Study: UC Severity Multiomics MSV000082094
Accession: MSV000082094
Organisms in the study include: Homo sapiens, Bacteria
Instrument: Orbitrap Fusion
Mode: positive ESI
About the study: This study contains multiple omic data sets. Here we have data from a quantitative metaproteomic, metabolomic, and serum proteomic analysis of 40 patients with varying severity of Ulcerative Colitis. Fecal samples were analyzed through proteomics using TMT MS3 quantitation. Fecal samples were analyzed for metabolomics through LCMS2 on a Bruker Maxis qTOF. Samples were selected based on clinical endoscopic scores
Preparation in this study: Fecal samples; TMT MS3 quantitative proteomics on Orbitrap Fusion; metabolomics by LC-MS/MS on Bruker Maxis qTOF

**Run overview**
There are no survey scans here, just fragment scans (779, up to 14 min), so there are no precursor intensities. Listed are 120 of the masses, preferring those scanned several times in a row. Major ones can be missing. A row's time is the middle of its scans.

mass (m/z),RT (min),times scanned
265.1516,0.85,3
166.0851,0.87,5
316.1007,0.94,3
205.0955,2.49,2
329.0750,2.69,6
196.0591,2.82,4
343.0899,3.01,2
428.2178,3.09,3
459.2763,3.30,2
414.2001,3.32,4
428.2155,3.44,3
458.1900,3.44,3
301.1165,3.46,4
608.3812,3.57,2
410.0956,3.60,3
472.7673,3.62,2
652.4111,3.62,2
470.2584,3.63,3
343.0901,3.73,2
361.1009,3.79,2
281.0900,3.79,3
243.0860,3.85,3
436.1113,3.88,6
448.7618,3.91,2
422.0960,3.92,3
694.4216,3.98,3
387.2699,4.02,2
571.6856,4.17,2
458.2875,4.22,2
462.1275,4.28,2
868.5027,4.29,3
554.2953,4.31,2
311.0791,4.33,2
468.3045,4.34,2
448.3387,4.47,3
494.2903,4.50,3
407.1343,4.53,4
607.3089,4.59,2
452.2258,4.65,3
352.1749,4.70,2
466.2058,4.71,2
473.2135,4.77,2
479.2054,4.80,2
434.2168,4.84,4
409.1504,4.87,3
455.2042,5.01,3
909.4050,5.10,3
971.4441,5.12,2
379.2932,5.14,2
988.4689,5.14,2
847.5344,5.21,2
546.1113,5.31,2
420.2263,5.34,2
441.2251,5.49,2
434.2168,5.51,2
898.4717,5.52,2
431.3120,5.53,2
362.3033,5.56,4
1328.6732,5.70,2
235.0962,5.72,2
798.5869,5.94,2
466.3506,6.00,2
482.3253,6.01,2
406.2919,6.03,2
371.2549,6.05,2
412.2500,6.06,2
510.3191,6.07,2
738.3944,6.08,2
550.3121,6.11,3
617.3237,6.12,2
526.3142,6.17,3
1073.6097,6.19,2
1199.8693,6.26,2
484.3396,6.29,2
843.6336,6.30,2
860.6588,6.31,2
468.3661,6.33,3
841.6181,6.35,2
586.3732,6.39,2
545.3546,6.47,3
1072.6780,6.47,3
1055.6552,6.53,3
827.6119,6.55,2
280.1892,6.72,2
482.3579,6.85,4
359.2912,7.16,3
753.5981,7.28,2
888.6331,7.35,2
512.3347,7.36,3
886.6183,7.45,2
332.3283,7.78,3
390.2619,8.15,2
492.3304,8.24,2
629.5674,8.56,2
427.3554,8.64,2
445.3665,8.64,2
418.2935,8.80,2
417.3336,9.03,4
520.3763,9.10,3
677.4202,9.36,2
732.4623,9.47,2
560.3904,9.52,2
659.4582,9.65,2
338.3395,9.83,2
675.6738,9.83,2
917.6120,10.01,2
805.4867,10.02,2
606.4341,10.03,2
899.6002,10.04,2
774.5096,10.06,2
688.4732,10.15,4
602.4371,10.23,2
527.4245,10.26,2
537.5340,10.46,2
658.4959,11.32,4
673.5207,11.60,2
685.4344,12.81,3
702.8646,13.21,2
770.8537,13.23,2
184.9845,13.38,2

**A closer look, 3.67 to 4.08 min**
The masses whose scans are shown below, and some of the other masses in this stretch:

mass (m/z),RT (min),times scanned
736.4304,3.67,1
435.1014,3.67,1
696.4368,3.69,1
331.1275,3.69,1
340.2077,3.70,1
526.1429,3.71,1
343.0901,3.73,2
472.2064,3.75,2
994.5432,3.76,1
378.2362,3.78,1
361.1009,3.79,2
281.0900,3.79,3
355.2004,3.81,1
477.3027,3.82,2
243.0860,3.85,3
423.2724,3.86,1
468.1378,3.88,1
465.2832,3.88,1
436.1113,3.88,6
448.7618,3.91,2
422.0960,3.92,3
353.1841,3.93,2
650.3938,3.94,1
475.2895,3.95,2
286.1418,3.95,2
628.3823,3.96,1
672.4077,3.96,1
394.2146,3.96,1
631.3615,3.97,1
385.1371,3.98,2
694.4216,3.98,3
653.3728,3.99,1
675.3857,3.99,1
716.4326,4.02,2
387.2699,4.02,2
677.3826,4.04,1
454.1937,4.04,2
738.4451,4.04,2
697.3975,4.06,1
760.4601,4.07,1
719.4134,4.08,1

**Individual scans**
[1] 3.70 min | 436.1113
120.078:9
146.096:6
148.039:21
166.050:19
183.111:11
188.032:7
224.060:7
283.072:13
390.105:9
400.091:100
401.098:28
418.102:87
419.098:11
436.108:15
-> Tentative composition C22H18N3O7+. Confidence 0.55.
Annotated peaks:
- 146.096: C10H12N+
- 148.039: C8H6NO2+
- 166.050: C8H8NO3+
- 188.032: C10H6NO3+
- 390.105: C21H16N3O5+ (loss of CH2O2)
- 400.091: C22H14N3O5+ (loss of 2 H2O)
- 401.098: C22H15N3O5+•
- 418.102: C22H16N3O6+ (loss of H2O)
- 436.108: C22H18N3O7+ precursor

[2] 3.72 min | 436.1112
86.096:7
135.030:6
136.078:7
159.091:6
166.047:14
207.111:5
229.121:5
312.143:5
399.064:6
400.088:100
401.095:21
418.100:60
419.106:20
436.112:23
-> Mass differences fit H2O to 418.100. By mass alone: 86.096 C5H12N+.

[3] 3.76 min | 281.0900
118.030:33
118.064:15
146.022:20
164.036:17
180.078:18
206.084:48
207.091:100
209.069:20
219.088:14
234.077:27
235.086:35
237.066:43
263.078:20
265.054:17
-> Likely formula C16H12N2O3 ([M+H]+, ion C16H13N2O3+). Confidence 0.82.
Annotated peaks:
- 118.064: C8H8N+
- 206.084: C14H10N2+•
- 207.091: C14H11N2+ (loss of C2H2O3)
- 209.069: C13H9N2O+ (loss of C3H4O2)
- 234.077: C15H10N2O+•
- 235.086: C15H11N2O+ (loss of CH2O2)
- 237.066: C14H9N2O2+ (loss of C2H4O)
- 263.078: C16H11N2O2+ (loss of H2O)
Structure candidates for C16H12N2O3 [M+H]+, most likely first:
- O=C(O)c1ccc2n(c1=O)CCc1c-2[nH]c2ccccc12, p=0.07
- 2-hydroxy-5-(1H-indol-3-ylmethylideneamino)benzoic acid, O=C(O)c1cc(N=Cc2c[nH]c3ccccc23)ccc1O, p=0.06
- O=C1c2cc(O)c(O)cc2N=CC2Cc3ccccc3N12, p=0.05
- none of these, p=0.82

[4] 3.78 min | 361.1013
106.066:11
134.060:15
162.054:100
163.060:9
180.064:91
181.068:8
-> Likely formula C17H16N2O7 ([M+H]+, ion C17H17N2O7+). Confidence 0.91.
Annotated peaks:
- 106.066: C7H8N+
- 134.060: C8H8NO+
- 162.054: C9H8NO2+
- 180.064: C9H10NO3+

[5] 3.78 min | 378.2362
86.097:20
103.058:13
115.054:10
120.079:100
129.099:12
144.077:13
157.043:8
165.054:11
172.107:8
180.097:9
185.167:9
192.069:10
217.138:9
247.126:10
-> Likely formula C20H31N3O4 ([M+H]+, ion C20H32N3O4+). Confidence 0.75.
Annotated peaks:
- 86.097: C5H12N+
- 115.054: C9H7+
- 120.079: C8H10N+
- 165.054: C9H9O3+
- 172.107: C7H14N3O2+
- 180.097: C5H14N3O4+
Structure candidates for C20H31N3O4 [M+H]+, most likely first:
- Phe-Leu-Val, CC(C)CC(NC(=O)C(N)Cc1ccccc1)C(=O)NC(C(=O)O)C(C)C, p=0.05
- Phe-Ile-Val, CCC(C)C(NC(=O)C(N)Cc1ccccc1)C(=O)NC(C(=O)O)C(C)C, p=0.05
- Leu-Phe-Val, CC(C)CC(N)C(=O)NC(Cc1ccccc1)C(=O)NC(C(=O)O)C(C)C, p=0.05
- COC(=O)C(C)(C)NC(=O)C(CC(C)C)NC(=O)C(N)Cc1ccccc1 (in silico), p=0.03
- none of these, p=0.82

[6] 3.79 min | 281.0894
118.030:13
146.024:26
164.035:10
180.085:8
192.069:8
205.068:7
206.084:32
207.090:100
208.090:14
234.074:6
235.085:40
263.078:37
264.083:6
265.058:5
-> Likely formula C16H12N2O3 ([M+H]+, ion C16H13N2O3+). Confidence 0.94.
Annotated peaks:
- 164.035: C8H6NO3+
- 206.084: C14H10N2+•
- 207.090: C14H11N2+ (loss of C2H2O3)
- 235.085: C15H11N2O+ (loss of CH2O2)
- 265.058: C15H9N2O3+ (loss of CH4)
Structure candidates for C16H12N2O3 [M+H]+, most likely first:
- 2-hydroxy-5-(1H-indol-3-ylmethylideneamino)benzoic acid, O=C(O)c1cc(N=Cc2c[nH]c3ccccc23)ccc1O, p=0.28
- O=C1C2Nc3ccccc3C2=Nc2ccccc2C1(O)O, p=0.05
- none of these, p=0.67

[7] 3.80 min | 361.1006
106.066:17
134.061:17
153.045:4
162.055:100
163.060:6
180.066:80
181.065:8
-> Likely formula C17H16N2O7 ([M+H]+, ion C17H17N2O7+). Confidence 0.91.
Annotated peaks:
- 106.066: C7H8N+
- 162.055: C9H8NO2+
- 180.066: C9H10NO3+

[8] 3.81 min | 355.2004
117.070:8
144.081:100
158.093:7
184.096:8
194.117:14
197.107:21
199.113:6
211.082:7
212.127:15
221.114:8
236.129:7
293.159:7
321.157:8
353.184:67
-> Ion formula C21H27N2O3+; adduct and structure open. Confidence 1.00.
Annotated peaks:
- 117.070: C9H9+
- 144.081: C10H10N+
- 184.096: C9H14NO3+
- 194.117: C11H16NO2+
- 197.107: C13H13N2+
- 212.127: C11H18NO3+
- 221.114: C13H17O3+
- 321.157: C20H21N2O2+

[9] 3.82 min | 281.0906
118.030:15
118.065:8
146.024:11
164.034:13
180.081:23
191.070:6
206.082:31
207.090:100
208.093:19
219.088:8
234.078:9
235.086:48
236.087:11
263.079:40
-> Likely formula C16H12N2O3 ([M+H]+, ion C16H13N2O3+). Confidence 0.96.
Annotated peaks:
- 118.065: C8H8N+
- 164.034: C8H6NO3+
- 180.081: C13H10N+
- 207.090: C14H11N2+ (loss of C2H2O3)
- 235.086: C15H11N2O+ (loss of CH2O2)
- 263.079: C16H11N2O2+ (loss of H2O)
Structure candidates for C16H12N2O3 [M+H]+, most likely first:
- 2-hydroxy-5-(1H-indol-3-ylmethylideneamino)benzoic acid, O=C(O)c1cc(N=Cc2c[nH]c3ccccc23)ccc1O, p=0.28
- O=C1C2Nc3ccccc3C2=Nc2ccccc2C1(O)O, p=0.05
- none of these, p=0.67

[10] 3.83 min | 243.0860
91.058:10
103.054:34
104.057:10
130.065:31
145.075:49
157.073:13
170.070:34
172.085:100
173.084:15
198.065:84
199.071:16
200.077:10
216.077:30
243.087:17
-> Tentative: lumichrome (C12H10N4O2, [M+H]+), Cc1cc2nc3nc(O)nc(O)c3nc2cc1C, or a close isomer. Class: Organoheterocyclic compounds / Pteridines and derivatives.
Annotated peaks:
- 103.054: C8H7+
- 130.065: C9H8N+
- 145.075: C9H9N2+ (loss of C3H2N2O2)
- 170.070: C10H8N3+ (loss of C2H3NO2)
- 172.085: C10H10N3+ (loss of C2HNO2)
- 198.065: C11H8N3O+ (loss of CH3NO)
- 243.087: C12H11N4O2+ precursor

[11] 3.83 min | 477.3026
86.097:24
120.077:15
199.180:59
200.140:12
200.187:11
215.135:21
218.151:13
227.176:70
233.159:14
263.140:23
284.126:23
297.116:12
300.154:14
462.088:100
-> By mass alone: 86.097 C5H12N+. Often a marker: 86.097 (leucine or isoleucine immonium); isomers are possible.

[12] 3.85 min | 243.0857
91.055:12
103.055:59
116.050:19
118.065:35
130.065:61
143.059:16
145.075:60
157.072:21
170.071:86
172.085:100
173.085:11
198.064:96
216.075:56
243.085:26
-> Formula C12H10N4O2, ion [M+H]+. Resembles lumichrome (Cc1cc2nc3nc(O)nc(O)c3nc2cc1C) but not peak for peak; possibly an isomer. (Organoheterocyclic compounds / Pteridines and derivatives).
Annotated peaks:
- 91.055: C7H7+
- 103.055: C8H7+
- 116.050: C8H6N+
- 118.065: C8H8N+
- 130.065: C9H8N+
- 143.059: C9H7N2+
- 145.075: C9H9N2+ (loss of C3H2N2O2)
- 170.071: C10H8N3+ (loss of C2H3NO2)
- 172.085: C10H10N3+ (loss of C2HNO2)
- 198.064: C11H8N3O+ (loss of CH3NO)
- 216.075: C11H10N3O2+ (loss of HCN)
- 243.085: C12H11N4O2+ precursor

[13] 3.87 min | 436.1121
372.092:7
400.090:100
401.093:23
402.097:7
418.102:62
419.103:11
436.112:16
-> Mass differences fit H2O to 418.102, 2 H2O to 400.090.

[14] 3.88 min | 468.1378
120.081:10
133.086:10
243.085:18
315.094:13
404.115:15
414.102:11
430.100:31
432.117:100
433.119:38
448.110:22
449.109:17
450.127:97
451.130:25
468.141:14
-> Mass differences fit H2O to 450.127, 2 H2O to 432.117. By mass alone: 120.081 C8H10N+. Candidate ion formulas, none certain: C20H23FN3O9+ 0.19.

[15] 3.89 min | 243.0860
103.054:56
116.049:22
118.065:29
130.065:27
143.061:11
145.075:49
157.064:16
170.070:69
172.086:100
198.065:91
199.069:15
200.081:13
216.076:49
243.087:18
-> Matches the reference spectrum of lumichrome. Formula C12H10N4O2, ion [M+H]+, structure Cc1cc2nc3nc(O)nc(O)c3nc2cc1C. (Pteridines and derivatives).
Annotated peaks:
- 103.054: C8H7+
- 116.049: C8H6N+
- 118.065: C8H8N+
- 130.065: C9H8N+
- 143.061: C9H7N2+
- 145.075: C9H9N2+ (loss of C3H2N2O2)
- 170.070: C10H8N3+ (loss of C2H3NO2)
- 172.086: C10H10N3+ (loss of C2HNO2)
- 198.065: C11H8N3O+ (loss of CH3NO)
- 200.081: C11H10N3O+ (loss of HNCO)
- 216.076: C11H10N3O2+ (loss of HCN)
- 243.087: C12H11N4O2+ precursor

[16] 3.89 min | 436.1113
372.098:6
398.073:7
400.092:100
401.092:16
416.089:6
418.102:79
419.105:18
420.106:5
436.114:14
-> Mass differences fit H2O to 418.102, 2 H2O to 400.092.

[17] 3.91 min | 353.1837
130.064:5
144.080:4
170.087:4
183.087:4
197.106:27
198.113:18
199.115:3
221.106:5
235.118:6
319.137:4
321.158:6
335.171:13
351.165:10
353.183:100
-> Tentatively COC(=O)C1C(O)CCC2CN3CCc4c([nH]c5ccccc45)C3=CC21 (C21H24N2O3, [M+H]+). Confidence 0.60.
Annotated peaks:
- 130.064: C9H8N+
- 144.080: C10H10N+
- 183.087: C9H13NO3+•
- 197.106: C13H13N2+
- 198.113: C10H16NO3+
- 221.106: C15H13N2+
- 235.118: C13H17NO3+•
- 321.158: C20H21N2O2+ (loss of CH4O)
- 353.183: C21H25N2O3+ precursor
Structure candidates for C21H24N2O3 [M+H]+, most likely first:
- COC(=O)C1C(O)CCC2CN3CCc4c([nH]c5ccccc45)C3=CC21, p=0.60
- none of these, p=0.40

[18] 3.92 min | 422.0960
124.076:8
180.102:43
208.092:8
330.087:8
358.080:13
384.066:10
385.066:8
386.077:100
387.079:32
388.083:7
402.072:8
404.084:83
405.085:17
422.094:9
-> Mass differences fit H2O to 404.084, 2 H2O to 386.077, CH2O2 + H2O to 358.080. By mass alone: 124.076 C7H10NO+. Candidate ion formulas, none certain: C19H18F2N3O4S+ 0.23; C18H17FN3O8+ 0.21.

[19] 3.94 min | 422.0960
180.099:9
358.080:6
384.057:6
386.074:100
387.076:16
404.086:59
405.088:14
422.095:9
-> Tentative composition C21H16N3O7+. Confidence 0.66.
Annotated peaks:
- 358.080: C20H12N3O4+ (loss of CH2O2 + H2O)
- 386.074: C21H12N3O5+ (loss of 2 H2O)
- 404.086: C21H14N3O6+ (loss of H2O)
- 422.095: C21H16N3O7+ precursor

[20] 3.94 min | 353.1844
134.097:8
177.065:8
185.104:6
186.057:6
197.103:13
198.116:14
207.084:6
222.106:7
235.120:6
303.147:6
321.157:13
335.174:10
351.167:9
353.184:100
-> Likely formula C21H24N2O3 ([M+H]+, ion C21H25N2O3+). Confidence 0.91.
Annotated peaks:
- 134.097: C9H12N+
- 177.065: C9H9N2O2+
- 197.103: C10H15NO3+•
- 235.120: C13H17NO3+•
- 303.147: C20H19N2O+
- 321.157: C20H21N2O2+ (loss of CH4O)
- 335.174: C21H23N2O2+ (loss of H2O)
- 353.184: C21H25N2O3+ precursor
Structure candidates for C21H24N2O3 [M+H]+, most likely first:
- COC(=O)C1C(O)CCC2CN3CC=c4c([nH]c5ccccc45)=C3CC21, p=0.35
- none of these, p=0.65

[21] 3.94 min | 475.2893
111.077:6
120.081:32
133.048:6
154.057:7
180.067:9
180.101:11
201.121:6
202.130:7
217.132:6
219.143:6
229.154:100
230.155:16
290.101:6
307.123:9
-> Likely formula C25H38N4O5 ([M+H]+, ion C25H39N4O5+). This scan alone may not settle the call. Confidence 0.93.
Annotated peaks:
- 120.081: C8H10N+
- 133.048: C5H9O4+
- 180.101: C10H14NO2+
- 201.121: C9H17N2O3+
- 217.132: C13H17N2O+
- 219.143: C8H19N4O3+
- 229.154: C11H21N2O3+
- 290.101: C15H16NO5+
Structure candidates for C25H38N4O5 [M+H]+, most likely first:
- CCC(C)C(NC(=O)C1CCCN1C(=O)C(Cc1ccccc1)NC(=O)C(N)C(C)C)C(=O)O (in silico), p=0.11
- CC(C)CC(NC(=O)C1CCCN1C(=O)C(Cc1ccccc1)NC(=O)C(N)C(C)C)C(=O)O (in silico), p=0.04
- none of these, p=0.85

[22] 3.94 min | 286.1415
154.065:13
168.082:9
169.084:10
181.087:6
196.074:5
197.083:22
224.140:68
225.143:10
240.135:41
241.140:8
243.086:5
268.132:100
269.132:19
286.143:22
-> Likely formula C17H19NO3 ([M+H]+, ion C17H20NO3+).

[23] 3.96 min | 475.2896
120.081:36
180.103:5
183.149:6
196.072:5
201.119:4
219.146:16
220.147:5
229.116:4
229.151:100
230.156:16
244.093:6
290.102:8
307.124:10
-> Likely formula C25H38N4O5 ([M+H]+, ion C25H39N4O5+). Some main peaks are unassigned, so the spectrum may be mixed.

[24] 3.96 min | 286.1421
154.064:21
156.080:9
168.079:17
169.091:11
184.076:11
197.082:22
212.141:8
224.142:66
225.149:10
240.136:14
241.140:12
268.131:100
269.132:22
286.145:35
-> Likely formula C17H19NO3 ([M+H]+, ion C17H20NO3+). Confidence 0.76.
Annotated peaks:
- 154.064: C11H8N+
- 156.080: C11H10N+
- 168.079: C12H10N+
- 184.076: C12H10NO+
- 197.082: C13H11NO+•
- 224.142: C16H18N+ (loss of CH2O3)
- 240.136: C16H18NO+ (loss of CH2O2)
- 268.131: C17H18NO2+ (loss of H2O)
- 286.145: C17H20NO3+ precursor
Structure candidates for C17H19NO3 [M+H]+, most likely first:
- 1-(4-butylphenyl)-6-methyl-4-oxopyridine-3-carboxylic acid, CCCCc1ccc(-n2cc(C(=O)O)c(=O)cc2C)cc1, p=0.20
- none of these, p=0.80

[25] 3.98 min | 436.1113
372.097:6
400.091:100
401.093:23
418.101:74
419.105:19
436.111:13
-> Formula C15H14FN9O6 ([M+H]+), rings plus double bonds: 13. No structure assigned.
Annotated peaks:
- 372.097: C14H11FN9O3+ (loss of CH2O2 + H2O)
- 400.091: C15H11FN9O4+ (loss of 2 H2O)
- 418.101: C15H13FN9O5+ (loss of H2O)
- 436.111: C15H15FN9O6+ precursor

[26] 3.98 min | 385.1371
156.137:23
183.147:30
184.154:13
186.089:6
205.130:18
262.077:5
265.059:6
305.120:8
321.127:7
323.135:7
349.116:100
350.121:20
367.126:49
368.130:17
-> Mass differences fit H2O to 367.126, 2 H2O to 349.116.

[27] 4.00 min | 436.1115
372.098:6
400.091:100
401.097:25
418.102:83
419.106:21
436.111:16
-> Mass differences fit H2O to 418.102, 2 H2O to 400.091. Candidate ion formulas, none certain: C22H18N3O7+ 0.63. The first would be C22H17N3O7 as [M+H]+. If C22H18N3O7+: fragment formulas: 418.102 C22H16N3O6+, 400.091 C22H14N3O5+, 372.098 C21H14N3O4+.

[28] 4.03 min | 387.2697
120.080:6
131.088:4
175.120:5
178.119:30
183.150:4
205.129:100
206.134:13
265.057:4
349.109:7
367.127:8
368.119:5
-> Ion formula C20H36N4NaO2+; adduct and structure open. This scan alone may not settle the call. Confidence 0.96.
Annotated peaks:
- 120.080: C8H10N+
- 175.120: C9H16N2Na+
- 178.119: C9H17NNaO+
- 205.129: C10H18N2NaO+

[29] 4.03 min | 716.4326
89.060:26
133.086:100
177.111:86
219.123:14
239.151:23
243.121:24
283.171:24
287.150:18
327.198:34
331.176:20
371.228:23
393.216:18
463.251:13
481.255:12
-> By mass alone: 89.060 C4H9O2+. Often a marker: 89.060 (polyethylene glycol unit); isomers are possible. Candidate ion formulas, none certain: C40H62NO10+ 0.20.

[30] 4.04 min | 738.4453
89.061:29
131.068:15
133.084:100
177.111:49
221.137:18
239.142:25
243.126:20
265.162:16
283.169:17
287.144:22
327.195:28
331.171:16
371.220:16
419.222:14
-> No annotation.

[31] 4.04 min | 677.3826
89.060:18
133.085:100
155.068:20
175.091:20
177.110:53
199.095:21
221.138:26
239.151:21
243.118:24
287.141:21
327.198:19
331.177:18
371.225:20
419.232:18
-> By mass alone: 89.060 C4H9O2+. Often a marker: 89.060 (polyethylene glycol unit); isomers are possible.

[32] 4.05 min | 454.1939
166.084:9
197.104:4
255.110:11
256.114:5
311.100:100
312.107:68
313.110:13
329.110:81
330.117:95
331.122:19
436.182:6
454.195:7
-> Unknown.

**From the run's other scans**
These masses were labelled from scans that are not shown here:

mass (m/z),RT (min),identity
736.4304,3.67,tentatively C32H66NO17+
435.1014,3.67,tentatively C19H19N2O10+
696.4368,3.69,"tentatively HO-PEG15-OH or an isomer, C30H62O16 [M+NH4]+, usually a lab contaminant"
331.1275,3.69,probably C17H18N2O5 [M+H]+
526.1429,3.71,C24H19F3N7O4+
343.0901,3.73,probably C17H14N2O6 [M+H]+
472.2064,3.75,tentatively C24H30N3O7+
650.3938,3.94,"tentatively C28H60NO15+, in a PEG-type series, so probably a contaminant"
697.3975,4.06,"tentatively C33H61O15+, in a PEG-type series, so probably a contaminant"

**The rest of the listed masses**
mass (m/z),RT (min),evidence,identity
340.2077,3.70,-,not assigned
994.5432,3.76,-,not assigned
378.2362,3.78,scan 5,probably C20H31N3O4 [M+H]+
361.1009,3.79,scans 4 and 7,probably C17H16N2O7 [M+H]+
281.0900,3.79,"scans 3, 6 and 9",probably C16H12N2O3 [M+H]+
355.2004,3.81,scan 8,C21H27N2O3+
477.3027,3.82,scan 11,not assigned
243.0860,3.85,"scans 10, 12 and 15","putatively lumichrome, C12H10N4O2 [M+H]+"
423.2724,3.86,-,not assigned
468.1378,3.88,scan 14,not assigned
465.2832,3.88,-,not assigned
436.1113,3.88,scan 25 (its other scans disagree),probably C15H14FN9O6 [M+H]+
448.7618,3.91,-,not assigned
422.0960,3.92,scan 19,tentatively C21H16N3O7+
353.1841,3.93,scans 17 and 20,"tentatively COC(=O)C1C(O)CCC2CN3CCc4c([nH]c5ccccc45)C3=CC21, C21H24N2O3 [M+H]+"
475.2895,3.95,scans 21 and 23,probably C25H38N4O5 [M+H]+
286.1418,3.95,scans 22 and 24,probably C17H19NO3 [M+H]+
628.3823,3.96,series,"probably an ethoxylated polymer, one of a series 44.026 Da apart in neutral mass"
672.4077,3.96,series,"probably an ethoxylated polymer, one of a series 44.026 Da apart in neutral mass"
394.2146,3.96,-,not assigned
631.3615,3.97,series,"probably an ethoxylated polymer, one of a series 44.026 Da apart in neutral mass"
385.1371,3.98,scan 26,not assigned
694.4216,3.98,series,"probably an ethoxylated polymer, one of a series 44.026 Da apart in neutral mass"
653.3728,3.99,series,"probably an ethoxylated polymer, one of a series 44.026 Da apart in neutral mass"
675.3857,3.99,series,"probably an ethoxylated polymer, one of a series 44.026 Da apart in neutral mass"
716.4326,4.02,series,"probably an ethoxylated polymer, one of a series 44.026 Da apart in neutral mass"
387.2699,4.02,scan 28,probably C20H36N4NaO2+
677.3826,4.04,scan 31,not assigned
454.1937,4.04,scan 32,not assigned
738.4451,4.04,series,"probably an ethoxylated polymer, one of a series 44.026 Da apart in neutral mass"
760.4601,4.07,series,"probably an ethoxylated polymer, one of a series 44.026 Da apart in neutral mass"
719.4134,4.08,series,"probably an ethoxylated polymer, one of a series 44.026 Da apart in neutral mass"